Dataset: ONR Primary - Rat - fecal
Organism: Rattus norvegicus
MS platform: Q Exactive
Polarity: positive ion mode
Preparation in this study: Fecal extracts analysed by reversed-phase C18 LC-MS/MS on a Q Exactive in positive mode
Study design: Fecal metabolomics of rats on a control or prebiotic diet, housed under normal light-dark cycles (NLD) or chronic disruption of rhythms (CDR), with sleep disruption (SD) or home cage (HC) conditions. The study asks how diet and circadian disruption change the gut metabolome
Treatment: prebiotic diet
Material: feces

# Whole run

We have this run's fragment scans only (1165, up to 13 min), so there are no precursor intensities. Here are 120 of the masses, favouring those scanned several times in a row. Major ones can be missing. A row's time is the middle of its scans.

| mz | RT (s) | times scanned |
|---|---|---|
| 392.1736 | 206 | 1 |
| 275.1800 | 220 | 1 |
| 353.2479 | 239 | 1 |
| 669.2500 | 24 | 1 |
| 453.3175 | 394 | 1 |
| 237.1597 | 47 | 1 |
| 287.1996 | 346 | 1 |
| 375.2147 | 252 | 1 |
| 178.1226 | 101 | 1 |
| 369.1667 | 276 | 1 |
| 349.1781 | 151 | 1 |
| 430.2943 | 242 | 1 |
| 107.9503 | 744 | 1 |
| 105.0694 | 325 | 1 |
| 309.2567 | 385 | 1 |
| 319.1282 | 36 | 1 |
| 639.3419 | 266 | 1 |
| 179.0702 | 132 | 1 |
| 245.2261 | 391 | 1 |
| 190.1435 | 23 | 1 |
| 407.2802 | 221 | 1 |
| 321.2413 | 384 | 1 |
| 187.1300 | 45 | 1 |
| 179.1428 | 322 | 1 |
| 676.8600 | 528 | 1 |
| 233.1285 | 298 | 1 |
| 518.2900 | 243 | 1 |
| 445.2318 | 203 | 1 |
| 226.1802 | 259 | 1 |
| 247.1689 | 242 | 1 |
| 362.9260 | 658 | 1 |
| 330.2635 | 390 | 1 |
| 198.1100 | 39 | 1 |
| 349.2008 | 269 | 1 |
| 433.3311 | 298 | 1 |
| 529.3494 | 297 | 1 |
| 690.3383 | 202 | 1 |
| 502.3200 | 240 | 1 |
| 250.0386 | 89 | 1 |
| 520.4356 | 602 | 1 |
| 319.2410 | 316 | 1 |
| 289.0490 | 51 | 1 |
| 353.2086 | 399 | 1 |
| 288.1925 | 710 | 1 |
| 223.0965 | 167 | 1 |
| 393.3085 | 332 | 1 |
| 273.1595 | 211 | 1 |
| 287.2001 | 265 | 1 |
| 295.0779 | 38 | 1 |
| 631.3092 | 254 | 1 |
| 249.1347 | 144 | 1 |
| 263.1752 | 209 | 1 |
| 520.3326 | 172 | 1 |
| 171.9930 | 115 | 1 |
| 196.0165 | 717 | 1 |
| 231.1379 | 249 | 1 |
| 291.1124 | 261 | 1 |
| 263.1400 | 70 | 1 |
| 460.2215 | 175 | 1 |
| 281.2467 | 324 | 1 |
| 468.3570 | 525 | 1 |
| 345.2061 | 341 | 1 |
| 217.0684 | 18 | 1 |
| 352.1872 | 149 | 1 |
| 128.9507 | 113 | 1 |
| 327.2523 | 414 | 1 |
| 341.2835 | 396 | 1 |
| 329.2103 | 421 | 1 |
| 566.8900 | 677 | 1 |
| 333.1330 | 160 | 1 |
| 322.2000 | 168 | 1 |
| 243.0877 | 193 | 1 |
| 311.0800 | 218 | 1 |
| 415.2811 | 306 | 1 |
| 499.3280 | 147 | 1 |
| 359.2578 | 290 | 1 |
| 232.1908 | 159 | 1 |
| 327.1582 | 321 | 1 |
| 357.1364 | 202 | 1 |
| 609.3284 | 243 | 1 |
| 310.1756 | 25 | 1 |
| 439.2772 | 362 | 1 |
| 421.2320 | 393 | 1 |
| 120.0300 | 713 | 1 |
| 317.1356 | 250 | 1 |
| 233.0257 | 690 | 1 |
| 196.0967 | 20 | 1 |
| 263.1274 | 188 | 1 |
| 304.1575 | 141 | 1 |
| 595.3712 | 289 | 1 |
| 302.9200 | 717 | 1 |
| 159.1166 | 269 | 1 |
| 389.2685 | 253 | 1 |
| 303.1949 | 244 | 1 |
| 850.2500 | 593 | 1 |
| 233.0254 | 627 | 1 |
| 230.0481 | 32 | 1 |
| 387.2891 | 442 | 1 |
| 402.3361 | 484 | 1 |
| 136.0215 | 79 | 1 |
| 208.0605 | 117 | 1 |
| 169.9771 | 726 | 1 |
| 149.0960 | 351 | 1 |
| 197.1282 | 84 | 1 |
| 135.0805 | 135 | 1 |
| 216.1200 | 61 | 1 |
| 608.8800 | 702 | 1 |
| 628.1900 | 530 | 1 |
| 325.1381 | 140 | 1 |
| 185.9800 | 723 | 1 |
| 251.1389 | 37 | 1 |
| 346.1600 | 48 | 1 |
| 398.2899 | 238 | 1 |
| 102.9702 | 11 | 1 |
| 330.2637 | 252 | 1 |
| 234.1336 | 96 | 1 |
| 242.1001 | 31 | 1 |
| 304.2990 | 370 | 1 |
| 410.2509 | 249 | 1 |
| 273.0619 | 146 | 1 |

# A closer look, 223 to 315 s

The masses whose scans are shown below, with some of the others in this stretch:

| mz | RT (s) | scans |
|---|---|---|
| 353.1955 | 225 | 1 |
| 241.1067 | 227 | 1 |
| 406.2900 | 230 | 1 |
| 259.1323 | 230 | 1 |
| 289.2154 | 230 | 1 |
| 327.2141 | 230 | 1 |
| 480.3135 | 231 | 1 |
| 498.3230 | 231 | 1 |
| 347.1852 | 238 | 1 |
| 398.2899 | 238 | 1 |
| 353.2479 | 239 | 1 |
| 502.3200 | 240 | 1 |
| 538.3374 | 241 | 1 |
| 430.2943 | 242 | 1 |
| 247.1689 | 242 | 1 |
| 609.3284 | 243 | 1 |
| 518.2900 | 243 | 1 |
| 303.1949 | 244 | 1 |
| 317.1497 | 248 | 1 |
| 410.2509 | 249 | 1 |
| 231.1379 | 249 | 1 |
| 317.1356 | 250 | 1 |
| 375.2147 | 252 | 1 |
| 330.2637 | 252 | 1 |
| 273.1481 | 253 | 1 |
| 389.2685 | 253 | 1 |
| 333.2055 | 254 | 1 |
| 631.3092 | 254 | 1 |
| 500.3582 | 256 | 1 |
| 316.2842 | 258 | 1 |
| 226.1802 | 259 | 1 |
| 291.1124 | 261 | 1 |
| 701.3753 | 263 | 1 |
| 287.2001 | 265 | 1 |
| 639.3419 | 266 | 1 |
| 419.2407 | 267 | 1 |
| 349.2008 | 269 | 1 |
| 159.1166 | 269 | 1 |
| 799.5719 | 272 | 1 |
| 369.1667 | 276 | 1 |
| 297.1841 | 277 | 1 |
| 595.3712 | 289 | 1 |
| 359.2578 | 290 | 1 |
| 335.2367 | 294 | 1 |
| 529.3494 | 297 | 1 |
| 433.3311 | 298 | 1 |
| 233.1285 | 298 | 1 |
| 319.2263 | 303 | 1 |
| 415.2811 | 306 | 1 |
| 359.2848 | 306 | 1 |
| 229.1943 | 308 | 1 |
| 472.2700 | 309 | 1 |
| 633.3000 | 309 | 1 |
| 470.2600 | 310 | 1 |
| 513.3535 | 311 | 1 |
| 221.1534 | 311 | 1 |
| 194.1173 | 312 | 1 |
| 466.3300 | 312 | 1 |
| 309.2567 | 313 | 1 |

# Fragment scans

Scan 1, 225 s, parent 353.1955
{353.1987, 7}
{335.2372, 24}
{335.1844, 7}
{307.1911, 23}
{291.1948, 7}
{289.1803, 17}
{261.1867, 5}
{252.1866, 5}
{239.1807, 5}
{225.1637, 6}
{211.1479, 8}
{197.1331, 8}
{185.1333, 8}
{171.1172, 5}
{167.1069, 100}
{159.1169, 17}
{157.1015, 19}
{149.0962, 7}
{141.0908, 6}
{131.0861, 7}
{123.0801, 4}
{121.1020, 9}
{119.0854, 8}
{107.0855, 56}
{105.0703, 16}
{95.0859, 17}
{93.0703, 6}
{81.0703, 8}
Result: Ion C19H29O6+, likely [M+H]+ of C19H28O6; structure open.
Assigned peaks: 81.0703 C6H9+; 93.0703 C7H9+; 95.0859 C7H11+; 105.0703 C8H9+; 107.0855 C8H11+; 119.0854 C9H11+; 121.1020 C9H13+; 123.0801 C8H11O+; 131.0861 C10H11+; 141.0908 C8H13O2+; 149.0962 C10H13O+; 157.1015 C12H13+; 159.1169 C12H15+; 167.1069 C10H15O2+; 171.1172 C13H15+; 185.1333 C14H17+; 211.1479 C16H19+; 225.1637 C17H21+; 289.1803 C18H25O3+ (CH2O2 + H2O lost); 291.1948 C18H27O3+ (CH2O3 lost); 307.1911 C18H27O4+ (CH2O2 lost); 335.1844 C19H27O5+ (H2O lost); 353.1987 precursor

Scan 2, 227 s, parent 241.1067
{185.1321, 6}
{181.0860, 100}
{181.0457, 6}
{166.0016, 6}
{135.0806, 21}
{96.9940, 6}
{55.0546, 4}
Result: The ion is C12H17O5+.
Assigned peaks: 55.0546 C4H7+; 135.0806 C9H11O+; 181.0860 C10H13O3+ (C2H4O2 lost)

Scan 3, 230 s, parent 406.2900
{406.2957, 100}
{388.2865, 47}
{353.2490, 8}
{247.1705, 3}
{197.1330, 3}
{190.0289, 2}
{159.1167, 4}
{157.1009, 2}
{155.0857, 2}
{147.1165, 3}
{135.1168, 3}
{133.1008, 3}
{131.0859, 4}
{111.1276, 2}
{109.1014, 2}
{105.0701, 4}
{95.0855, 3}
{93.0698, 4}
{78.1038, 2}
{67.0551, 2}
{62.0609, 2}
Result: Small ions: 159.1167 C12H15+, 155.0857 C12H11+, 147.1165 C11H15+, 135.1168 C10H15+, 133.1008 C10H13+, 131.0859 C10H11+, 109.1014 C8H13+, 105.0701 C8H9+, 95.0855 C7H11+, 93.0698 C7H9+. No formula scored well. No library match.

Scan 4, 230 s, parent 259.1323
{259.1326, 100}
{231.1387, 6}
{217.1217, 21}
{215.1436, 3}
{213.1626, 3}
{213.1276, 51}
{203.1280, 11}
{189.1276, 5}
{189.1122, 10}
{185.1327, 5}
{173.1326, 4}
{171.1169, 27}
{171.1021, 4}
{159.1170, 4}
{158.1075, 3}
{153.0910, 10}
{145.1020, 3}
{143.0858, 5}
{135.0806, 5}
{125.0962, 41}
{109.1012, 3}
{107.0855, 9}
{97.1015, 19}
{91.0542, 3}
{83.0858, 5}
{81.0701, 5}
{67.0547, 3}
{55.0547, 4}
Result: The ion is C16H19O3+.
Assigned peaks: 55.0547 C4H7+; 67.0547 C5H7+; 81.0701 C6H9+; 83.0858 C6H11+; 91.0542 C7H7+; 97.1015 C7H13+; 107.0855 C8H11+; 109.1012 C8H13+; 125.0962 C8H13O+; 135.0806 C9H11O+; 143.0858 C11H11+; 145.1020 C11H13+; 153.0910 C9H13O2+; 159.1170 C12H15+; 171.1021 C9H15O3+ (C7H4 lost); 171.1169 C13H15+ (C3H4O3 lost); 173.1326 C13H17+ (C3H2O3 lost); 185.1327 C14H17+ (C2H2O3 lost); 189.1276 C13H17O+ (C3H2O2 lost); 213.1276 C15H17O+ (CH2O2 lost); 215.1436 C15H19O+ (CO2 lost); 217.1217 C14H17O2+ (C2H2O lost); 231.1387 C15H19O2+ (CO lost); 259.1326 precursor

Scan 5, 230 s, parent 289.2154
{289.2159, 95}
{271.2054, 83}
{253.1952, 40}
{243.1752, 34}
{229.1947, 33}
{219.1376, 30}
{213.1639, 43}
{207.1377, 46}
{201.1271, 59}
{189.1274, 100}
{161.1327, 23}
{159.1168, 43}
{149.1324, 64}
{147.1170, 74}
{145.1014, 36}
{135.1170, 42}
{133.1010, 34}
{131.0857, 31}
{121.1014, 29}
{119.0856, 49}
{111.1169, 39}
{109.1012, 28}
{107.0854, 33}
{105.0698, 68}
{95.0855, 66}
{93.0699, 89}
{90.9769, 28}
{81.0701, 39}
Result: The ion is C19H29O2+.
Assigned peaks: 81.0701 C6H9+; 93.0699 C7H9+; 95.0855 C7H11+; 105.0698 C8H9+; 107.0854 C8H11+; 109.1012 C8H13+; 111.1169 C8H15+; 119.0856 C9H11+; 121.1014 C9H13+; 131.0857 C10H11+; 133.1010 C10H13+; 135.1170 C10H15+; 145.1014 C11H13+; 147.1170 C11H15+; 149.1324 C11H17+; 159.1168 C12H15+; 161.1327 C12H17+; 189.1274 C13H17O+; 201.1271 C14H17O+ (C5H12O lost); 207.1377 C13H19O2+ (C6H10 lost); 213.1639 C16H21+ (C3H8O2 lost); 219.1376 C14H19O2+ (C5H10 lost); 229.1947 C17H25+ (C2H4O2 lost); 243.1752 C17H23O+ (C2H6O lost); 253.1952 C19H25+ (2 H2O lost); 271.2054 C19H27O+ (H2O lost); 289.2159 precursor

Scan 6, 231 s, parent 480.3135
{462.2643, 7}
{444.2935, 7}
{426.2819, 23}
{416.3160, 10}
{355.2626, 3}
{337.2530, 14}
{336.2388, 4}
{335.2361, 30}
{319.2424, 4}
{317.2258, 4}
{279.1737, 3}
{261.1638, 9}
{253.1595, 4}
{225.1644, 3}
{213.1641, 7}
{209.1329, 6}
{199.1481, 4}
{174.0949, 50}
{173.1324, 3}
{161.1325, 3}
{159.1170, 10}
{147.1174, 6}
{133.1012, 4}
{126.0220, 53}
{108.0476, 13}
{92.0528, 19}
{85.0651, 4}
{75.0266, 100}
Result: The ion is C27H46NO4S+. Likely class: Steroids and steroid derivatives.
Assigned peaks: 75.0266 C3H7S+; 92.0528 C3H10NS+; 108.0476 C3H10NOS+; 126.0220 C2H8NO3S+; 147.1174 C11H15+; 159.1170 C12H15+; 174.0949 C8H16NOS+; 209.1329 C16H17+; 213.1641 C16H21+; 261.1638 C20H21+; 335.2361 C24H31O+; 337.2530 C24H33O+; 416.3160 C26H42NO3+ (CH4OS lost); 426.2819 C27H40NOS+ (3 H2O lost); 444.2935 C27H42NO2S+ (2 H2O lost)
Candidates for C27H45NO4S [M+H]+, with the chance of each: 0.33 CSCCNC(=O)CCC(C)C1CCC2C3C(=O)CC4CC(O)CCC4(C)C3CC(O)C12C; 0.11 CSCCNC(=O)CCC(C)C1CCC2C3C(=O)C(O)C4CC(O)CCC4(C)C3CCC12C (in silico); 0.56 something else

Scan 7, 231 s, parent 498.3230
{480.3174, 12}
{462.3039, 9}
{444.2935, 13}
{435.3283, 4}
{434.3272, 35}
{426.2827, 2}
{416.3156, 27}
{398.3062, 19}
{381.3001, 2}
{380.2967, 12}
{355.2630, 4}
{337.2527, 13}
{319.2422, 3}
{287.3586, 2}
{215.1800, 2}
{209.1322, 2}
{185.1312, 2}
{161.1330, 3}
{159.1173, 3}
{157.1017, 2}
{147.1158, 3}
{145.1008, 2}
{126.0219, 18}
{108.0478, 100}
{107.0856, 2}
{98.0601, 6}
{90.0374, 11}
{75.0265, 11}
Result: Ion C27H48NO5S+, likely [M+H]+ of C27H47NO5S; structure open. Likely class: Steroids and steroid derivatives.
Assigned peaks: 75.0265 C3H7S+; 90.0374 C3H8NS+; 98.0601 C5H8NO+; 108.0478 C3H10NOS+; 126.0219 C2H8NO3S+; 337.2527 C24H33O+; 380.2967 C26H38NO+; 398.3062 C26H40NO2+; 416.3156 C26H42NO3+; 434.3272 C26H44NO4+ (CH4OS lost); 444.2935 C27H42NO2S+ (3 H2O lost); 462.3039 C27H44NO3S+ (2 H2O lost)
Candidates for C27H47NO5S [M+H]+, with the chance of each: 0.19 CC(CCC(=O)NCCS(C)=O)C1CCC2C3C(O)CC4CC(O)CCC4(C)C3CC(O)C12C; 0.11 CC(CCC(=O)NCCS(C)=O)C1CCC2C3C(O)C(O)C4CC(O)CCC4(C)C3CCC12C (in silico); 0.70 something else

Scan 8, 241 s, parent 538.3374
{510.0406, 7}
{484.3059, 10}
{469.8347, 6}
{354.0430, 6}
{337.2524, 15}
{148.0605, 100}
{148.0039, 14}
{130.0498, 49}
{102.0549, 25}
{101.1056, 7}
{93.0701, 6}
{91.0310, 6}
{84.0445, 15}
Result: Ion C29H48NO8+, likely [M+H]+ of C29H47NO8; structure open. Likely class: Steroids and steroid derivatives.
Assigned peaks: 84.0445 C4H6NO+; 93.0701 C7H9+; 102.0549 C4H8NO2+; 130.0498 C5H8NO3+; 148.0605 C5H10NO4+; 484.3059 C29H42NO5+ (3 H2O lost)

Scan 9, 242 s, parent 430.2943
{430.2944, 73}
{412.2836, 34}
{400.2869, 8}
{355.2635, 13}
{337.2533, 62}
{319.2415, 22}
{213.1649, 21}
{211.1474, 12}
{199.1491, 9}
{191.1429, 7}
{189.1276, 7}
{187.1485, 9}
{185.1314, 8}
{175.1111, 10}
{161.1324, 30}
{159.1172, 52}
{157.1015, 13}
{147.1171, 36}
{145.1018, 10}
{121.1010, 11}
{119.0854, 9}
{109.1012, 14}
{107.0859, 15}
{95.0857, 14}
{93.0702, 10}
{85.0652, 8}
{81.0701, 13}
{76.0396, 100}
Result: The ion is C26H40NO4+. Likely class: Steroids and steroid derivatives.
Assigned peaks: 76.0396 C2H6NO2+; 81.0701 C6H9+; 85.0652 C5H9O+; 93.0702 C7H9+; 95.0857 C7H11+; 107.0859 C8H11+; 109.1012 C8H13+; 119.0854 C9H11+; 121.1010 C9H13+; 145.1018 C11H13+; 147.1171 C11H15+; 157.1015 C12H13+; 159.1172 C12H15+; 161.1324 C12H17+; 175.1111 C12H15O+; 187.1485 C14H19+; 189.1276 C13H17O+; 191.1429 C13H19O+; 199.1491 C15H19+; 211.1474 C16H19+; 213.1649 C16H21+; 319.2415 C24H31+; 337.2533 C24H33O+ (C2H7NO3 lost); 355.2635 C24H35O2+ (C2H5NO2 lost); 412.2836 C26H38NO3+ (H2O lost); 430.2944 precursor

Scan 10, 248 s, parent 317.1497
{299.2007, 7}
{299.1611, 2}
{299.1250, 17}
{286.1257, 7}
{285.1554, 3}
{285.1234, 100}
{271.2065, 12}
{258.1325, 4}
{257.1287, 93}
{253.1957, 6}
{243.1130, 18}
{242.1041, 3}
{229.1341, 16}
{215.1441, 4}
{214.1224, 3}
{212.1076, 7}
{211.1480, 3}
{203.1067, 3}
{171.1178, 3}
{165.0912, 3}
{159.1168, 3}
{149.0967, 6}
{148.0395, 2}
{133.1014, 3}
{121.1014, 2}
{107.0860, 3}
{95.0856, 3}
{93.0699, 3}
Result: Ion C17H21N2O4+, likely [M+H]+ of C17H20N2O4; structure open.
Assigned peaks: 149.0967 C10H13O+; 212.1076 C14H14NO+; 229.1341 C14H17N2O+ (C3H4O3 lost); 243.1130 C14H15N2O2+ (C3H6O2 lost); 257.1287 C15H17N2O2+ (C2H4O2 lost); 285.1234 C16H17N2O3+ (CH4O lost)

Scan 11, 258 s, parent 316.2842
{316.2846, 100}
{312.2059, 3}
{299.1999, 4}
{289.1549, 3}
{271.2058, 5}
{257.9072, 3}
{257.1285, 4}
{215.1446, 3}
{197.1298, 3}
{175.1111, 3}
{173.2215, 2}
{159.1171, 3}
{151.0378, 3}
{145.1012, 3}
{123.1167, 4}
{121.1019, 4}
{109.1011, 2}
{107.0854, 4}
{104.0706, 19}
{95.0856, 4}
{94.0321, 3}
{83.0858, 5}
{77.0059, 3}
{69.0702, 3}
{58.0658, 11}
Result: The ion is C18H38NO3+.
Assigned peaks: 58.0658 C3H8N+; 69.0702 C5H9+; 83.0858 C6H11+; 95.0856 C7H11+; 104.0706 C4H10NO2+; 107.0854 C8H11+; 109.1011 C8H13+; 121.1019 C9H13+; 123.1167 C9H15+; 145.1012 C11H13+; 159.1171 C12H15+; 316.2846 precursor

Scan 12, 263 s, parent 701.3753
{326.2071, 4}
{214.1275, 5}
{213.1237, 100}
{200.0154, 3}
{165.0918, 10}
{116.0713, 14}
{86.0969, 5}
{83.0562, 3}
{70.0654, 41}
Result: Small ions: 165.0918 C10H13O2+, 116.0713 C5H10NO2+, 70.0654 C4H8N+. No formula scored well. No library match.

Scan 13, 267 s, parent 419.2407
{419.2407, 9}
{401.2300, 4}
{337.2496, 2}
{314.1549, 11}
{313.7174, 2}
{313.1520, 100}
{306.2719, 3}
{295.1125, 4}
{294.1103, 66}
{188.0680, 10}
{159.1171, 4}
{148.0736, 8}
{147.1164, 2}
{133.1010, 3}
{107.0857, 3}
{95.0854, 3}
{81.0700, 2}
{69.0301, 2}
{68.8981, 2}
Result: Tentative composition C22H36NaO6+. This scan alone may not settle the call.

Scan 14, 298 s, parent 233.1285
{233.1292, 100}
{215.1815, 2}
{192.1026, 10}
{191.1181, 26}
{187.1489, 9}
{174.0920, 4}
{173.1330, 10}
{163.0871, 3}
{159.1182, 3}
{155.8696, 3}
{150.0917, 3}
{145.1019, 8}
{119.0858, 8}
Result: Tentative composition C13H17N2O2+.
Assigned peaks: 119.0858 C9H11+; 145.1019 C11H13+ (C2H4N2O2 lost); 150.0917 C9H12NO+ (C4H5NO lost); 163.0871 C9H11N2O+ (C4H6O lost); 174.0920 C11H12NO+ (C2H5NO lost); 191.1181 C11H15N2O+ (C2H2O lost); 192.1026 C11H14NO2+ (C2H3N lost); 233.1292 precursor

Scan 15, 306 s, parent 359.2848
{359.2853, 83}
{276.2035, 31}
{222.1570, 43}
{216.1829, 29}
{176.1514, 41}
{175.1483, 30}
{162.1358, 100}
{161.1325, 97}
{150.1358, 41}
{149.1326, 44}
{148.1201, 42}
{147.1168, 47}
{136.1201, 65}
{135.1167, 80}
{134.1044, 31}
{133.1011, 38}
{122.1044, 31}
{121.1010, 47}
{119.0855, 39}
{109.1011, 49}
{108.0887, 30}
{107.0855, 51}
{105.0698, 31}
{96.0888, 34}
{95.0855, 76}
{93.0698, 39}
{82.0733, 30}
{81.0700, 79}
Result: Small ions: 149.1326 C11H17+, 147.1168 C11H15+, 135.1167 C10H15+, 133.1011 C10H13+, 121.1010 C9H13+, 119.0855 C9H11+, 109.1011 C8H13+, 107.0855 C8H11+, 105.0698 C8H9+, 95.0855 C7H11+, 93.0698 C7H9+, 81.0700 C6H9+. No formula scored well. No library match.

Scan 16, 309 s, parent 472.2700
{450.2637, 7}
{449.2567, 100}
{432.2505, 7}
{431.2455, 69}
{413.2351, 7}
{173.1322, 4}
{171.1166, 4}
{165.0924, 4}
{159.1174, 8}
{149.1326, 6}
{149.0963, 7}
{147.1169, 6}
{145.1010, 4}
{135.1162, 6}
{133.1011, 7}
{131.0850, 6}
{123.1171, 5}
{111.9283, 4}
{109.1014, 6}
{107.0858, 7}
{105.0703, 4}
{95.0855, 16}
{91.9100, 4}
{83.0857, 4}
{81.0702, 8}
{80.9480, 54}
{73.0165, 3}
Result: Small ions: 159.1174 C12H15+, 149.1326 C11H17+, 149.0963 C10H13O+, 147.1169 C11H15+, 133.1011 C10H13+, 131.0850 C10H11+, 109.1014 C8H13+, 107.0858 C8H11+, 95.0855 C7H11+, 81.0702 C6H9+. No formula scored well. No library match.

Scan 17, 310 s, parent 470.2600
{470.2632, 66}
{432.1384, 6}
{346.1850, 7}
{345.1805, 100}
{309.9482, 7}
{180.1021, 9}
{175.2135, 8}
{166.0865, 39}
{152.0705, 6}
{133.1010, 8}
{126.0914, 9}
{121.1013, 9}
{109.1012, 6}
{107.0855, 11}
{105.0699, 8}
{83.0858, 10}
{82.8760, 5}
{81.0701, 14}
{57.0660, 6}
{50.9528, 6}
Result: Small ions: 152.0705 C8H10NO2+, 133.1010 C10H13+, 126.0914 C7H12NO+, 121.1013 C9H13+, 109.1012 C8H13+, 107.0855 C8H11+, 105.0699 C8H9+, 83.0858 C6H11+, 81.0701 C6H9+. No formula scored well. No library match.

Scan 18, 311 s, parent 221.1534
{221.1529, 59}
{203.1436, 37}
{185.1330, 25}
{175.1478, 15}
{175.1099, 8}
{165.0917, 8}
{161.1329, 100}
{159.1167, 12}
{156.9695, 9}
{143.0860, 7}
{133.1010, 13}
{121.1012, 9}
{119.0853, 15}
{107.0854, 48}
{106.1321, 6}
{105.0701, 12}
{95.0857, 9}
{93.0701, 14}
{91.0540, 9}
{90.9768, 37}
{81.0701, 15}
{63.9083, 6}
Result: Ion C14H21O2+, likely [M+H]+ of C14H20O2; structure open.
Assigned peaks: 81.0701 C6H9+; 91.0540 C7H7+; 93.0701 C7H9+; 95.0857 C7H11+; 105.0701 C8H9+; 107.0854 C8H11+; 119.0853 C9H11+; 121.1012 C9H13+; 133.1010 C10H13+ (C4H8O2 lost); 143.0860 C11H11+; 159.1167 C12H15+ (C2H6O2 lost); 161.1329 C12H17+ (C2H4O2 lost); 165.0917 C10H13O2+ (C4H8 lost); 175.1478 C13H19+ (CH2O2 lost); 185.1330 C14H17+ (2 H2O lost); 203.1436 C14H19O+ (H2O lost); 221.1529 precursor

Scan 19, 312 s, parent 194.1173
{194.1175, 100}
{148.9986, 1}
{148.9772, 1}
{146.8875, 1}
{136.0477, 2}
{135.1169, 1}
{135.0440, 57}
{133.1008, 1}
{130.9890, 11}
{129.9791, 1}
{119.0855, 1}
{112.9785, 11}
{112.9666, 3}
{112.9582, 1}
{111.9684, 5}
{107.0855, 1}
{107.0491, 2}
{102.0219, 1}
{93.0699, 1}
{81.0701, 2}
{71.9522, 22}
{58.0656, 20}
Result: Tentatively (4-carboxyphenyl)methyl-trimethylazanium, C[N+](C)(C)Cc1ccc(C(=O)O)cc1 or a related isomer (C11H16NO2, [M]+).
Assigned peaks: 58.0656 C3H8N+; 135.0440 C8H7O2+ (C3H9N lost); 194.1175 precursor
Candidates for C11H16NO2 [M]+, with the chance of each: 0.30 (4-carboxyphenyl)methyl-trimethylazanium, C[N+](C)(C)Cc1ccc(C(=O)O)cc1; 0.03 (3-carboxyphenyl)methyl-trimethylazanium, C[N+](C)(C)Cc1cccc(C(=O)O)c1; 0.67 something else

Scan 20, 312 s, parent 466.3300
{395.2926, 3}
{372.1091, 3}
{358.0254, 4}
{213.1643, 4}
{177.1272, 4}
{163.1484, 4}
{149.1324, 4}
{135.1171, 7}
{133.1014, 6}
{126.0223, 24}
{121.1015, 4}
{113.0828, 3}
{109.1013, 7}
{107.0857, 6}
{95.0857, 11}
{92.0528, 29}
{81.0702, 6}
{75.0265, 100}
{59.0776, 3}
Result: Small ions: 135.1171 C10H15+, 133.1014 C10H13+, 109.1013 C8H13+, 107.0857 C8H11+, 95.0857 C7H11+, 81.0702 C6H9+. Ranked ion formulas (unconfirmed): C22H48N3O5S+, score 0.10. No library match.

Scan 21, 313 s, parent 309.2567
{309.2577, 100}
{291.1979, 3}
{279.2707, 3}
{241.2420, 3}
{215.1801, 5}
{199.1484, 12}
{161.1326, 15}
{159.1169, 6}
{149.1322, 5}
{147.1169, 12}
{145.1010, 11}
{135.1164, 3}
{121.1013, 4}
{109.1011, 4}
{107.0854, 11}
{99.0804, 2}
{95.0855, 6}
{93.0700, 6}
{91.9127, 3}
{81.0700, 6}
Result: Tentative composition C23H33+.
Assigned peaks: 81.0700 C6H9+; 93.0700 C7H9+; 95.0855 C7H11+; 107.0854 C8H11+; 109.1011 C8H13+; 121.1013 C9H13+; 135.1164 C10H15+; 145.1010 C11H13+; 147.1169 C11H15+; 149.1322 C11H17+; 159.1169 C12H15+; 161.1326 C12H17+; 199.1484 C15H19+; 215.1801 C16H23+ (C7H10 lost); 309.2577 precursor

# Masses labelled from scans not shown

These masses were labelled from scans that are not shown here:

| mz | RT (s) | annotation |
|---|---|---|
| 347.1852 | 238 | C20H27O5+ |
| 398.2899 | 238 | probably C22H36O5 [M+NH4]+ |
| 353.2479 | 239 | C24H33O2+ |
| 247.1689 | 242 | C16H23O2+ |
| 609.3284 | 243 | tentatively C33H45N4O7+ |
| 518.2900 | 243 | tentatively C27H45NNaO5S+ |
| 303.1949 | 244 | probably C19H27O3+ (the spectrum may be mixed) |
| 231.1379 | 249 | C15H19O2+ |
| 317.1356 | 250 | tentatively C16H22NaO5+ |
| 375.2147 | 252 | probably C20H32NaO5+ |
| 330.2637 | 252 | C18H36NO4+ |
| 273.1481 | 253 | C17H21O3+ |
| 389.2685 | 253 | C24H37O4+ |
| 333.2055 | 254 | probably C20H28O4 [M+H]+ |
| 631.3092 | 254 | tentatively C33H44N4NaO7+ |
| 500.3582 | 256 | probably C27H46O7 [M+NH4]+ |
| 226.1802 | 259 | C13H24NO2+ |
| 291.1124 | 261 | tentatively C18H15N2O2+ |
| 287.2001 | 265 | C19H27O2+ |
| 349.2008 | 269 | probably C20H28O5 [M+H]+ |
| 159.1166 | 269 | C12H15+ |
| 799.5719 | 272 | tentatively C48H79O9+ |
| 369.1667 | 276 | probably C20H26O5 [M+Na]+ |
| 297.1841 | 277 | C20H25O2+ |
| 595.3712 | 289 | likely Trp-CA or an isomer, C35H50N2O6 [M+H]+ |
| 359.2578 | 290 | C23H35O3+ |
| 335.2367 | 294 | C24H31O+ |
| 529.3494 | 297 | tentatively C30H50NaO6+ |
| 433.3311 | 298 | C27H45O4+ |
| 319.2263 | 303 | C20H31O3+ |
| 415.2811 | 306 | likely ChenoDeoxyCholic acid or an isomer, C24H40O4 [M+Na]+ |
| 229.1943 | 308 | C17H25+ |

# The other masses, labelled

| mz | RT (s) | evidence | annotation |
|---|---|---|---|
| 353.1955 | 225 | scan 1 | probably C19H28O6 [M+H]+ |
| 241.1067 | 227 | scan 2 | C12H17O5+ |
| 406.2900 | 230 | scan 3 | not assigned |
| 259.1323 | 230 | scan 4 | C16H19O3+ |
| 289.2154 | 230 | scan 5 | C19H29O2+ |
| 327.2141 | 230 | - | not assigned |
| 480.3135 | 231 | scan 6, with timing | probably [M+H-H2O]+ of the molecule that gives 498.3230 (C27H47NO5S) |
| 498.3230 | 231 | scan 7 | probably C27H47NO5S [M+H]+ |
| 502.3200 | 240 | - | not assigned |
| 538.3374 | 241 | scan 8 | probably C29H47NO8 [M+H]+ |
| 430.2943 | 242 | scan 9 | C26H40NO4+ |
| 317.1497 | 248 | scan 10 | probably C17H20N2O4 [M+H]+ |
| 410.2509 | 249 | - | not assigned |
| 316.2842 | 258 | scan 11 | C18H38NO3+ |
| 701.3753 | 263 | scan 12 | not assigned |
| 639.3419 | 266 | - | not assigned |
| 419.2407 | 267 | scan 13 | tentatively C22H36NaO6+ |
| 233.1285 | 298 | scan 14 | tentatively C13H17N2O2+ |
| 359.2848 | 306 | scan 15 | not assigned |
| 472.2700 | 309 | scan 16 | not assigned |
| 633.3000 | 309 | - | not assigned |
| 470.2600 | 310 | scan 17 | not assigned |
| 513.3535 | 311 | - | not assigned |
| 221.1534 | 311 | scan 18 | probably C14H20O2 [M+H]+ |
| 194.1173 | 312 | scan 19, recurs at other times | tentatively (4-carboxyphenyl)methyl-trimethylazanium or an isomer, C11H16NO2 [M]+, usually a lab contaminant (perhaps background, or a peak's tail) |
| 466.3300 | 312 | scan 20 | not assigned |
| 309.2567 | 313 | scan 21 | tentatively C23H33+ |

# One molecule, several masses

- At 231 s, 2 masses probably come from one molecule, C27H47NO5S: 498.3230 [M+H]+ and 480.3135 [M+H-H2O]+.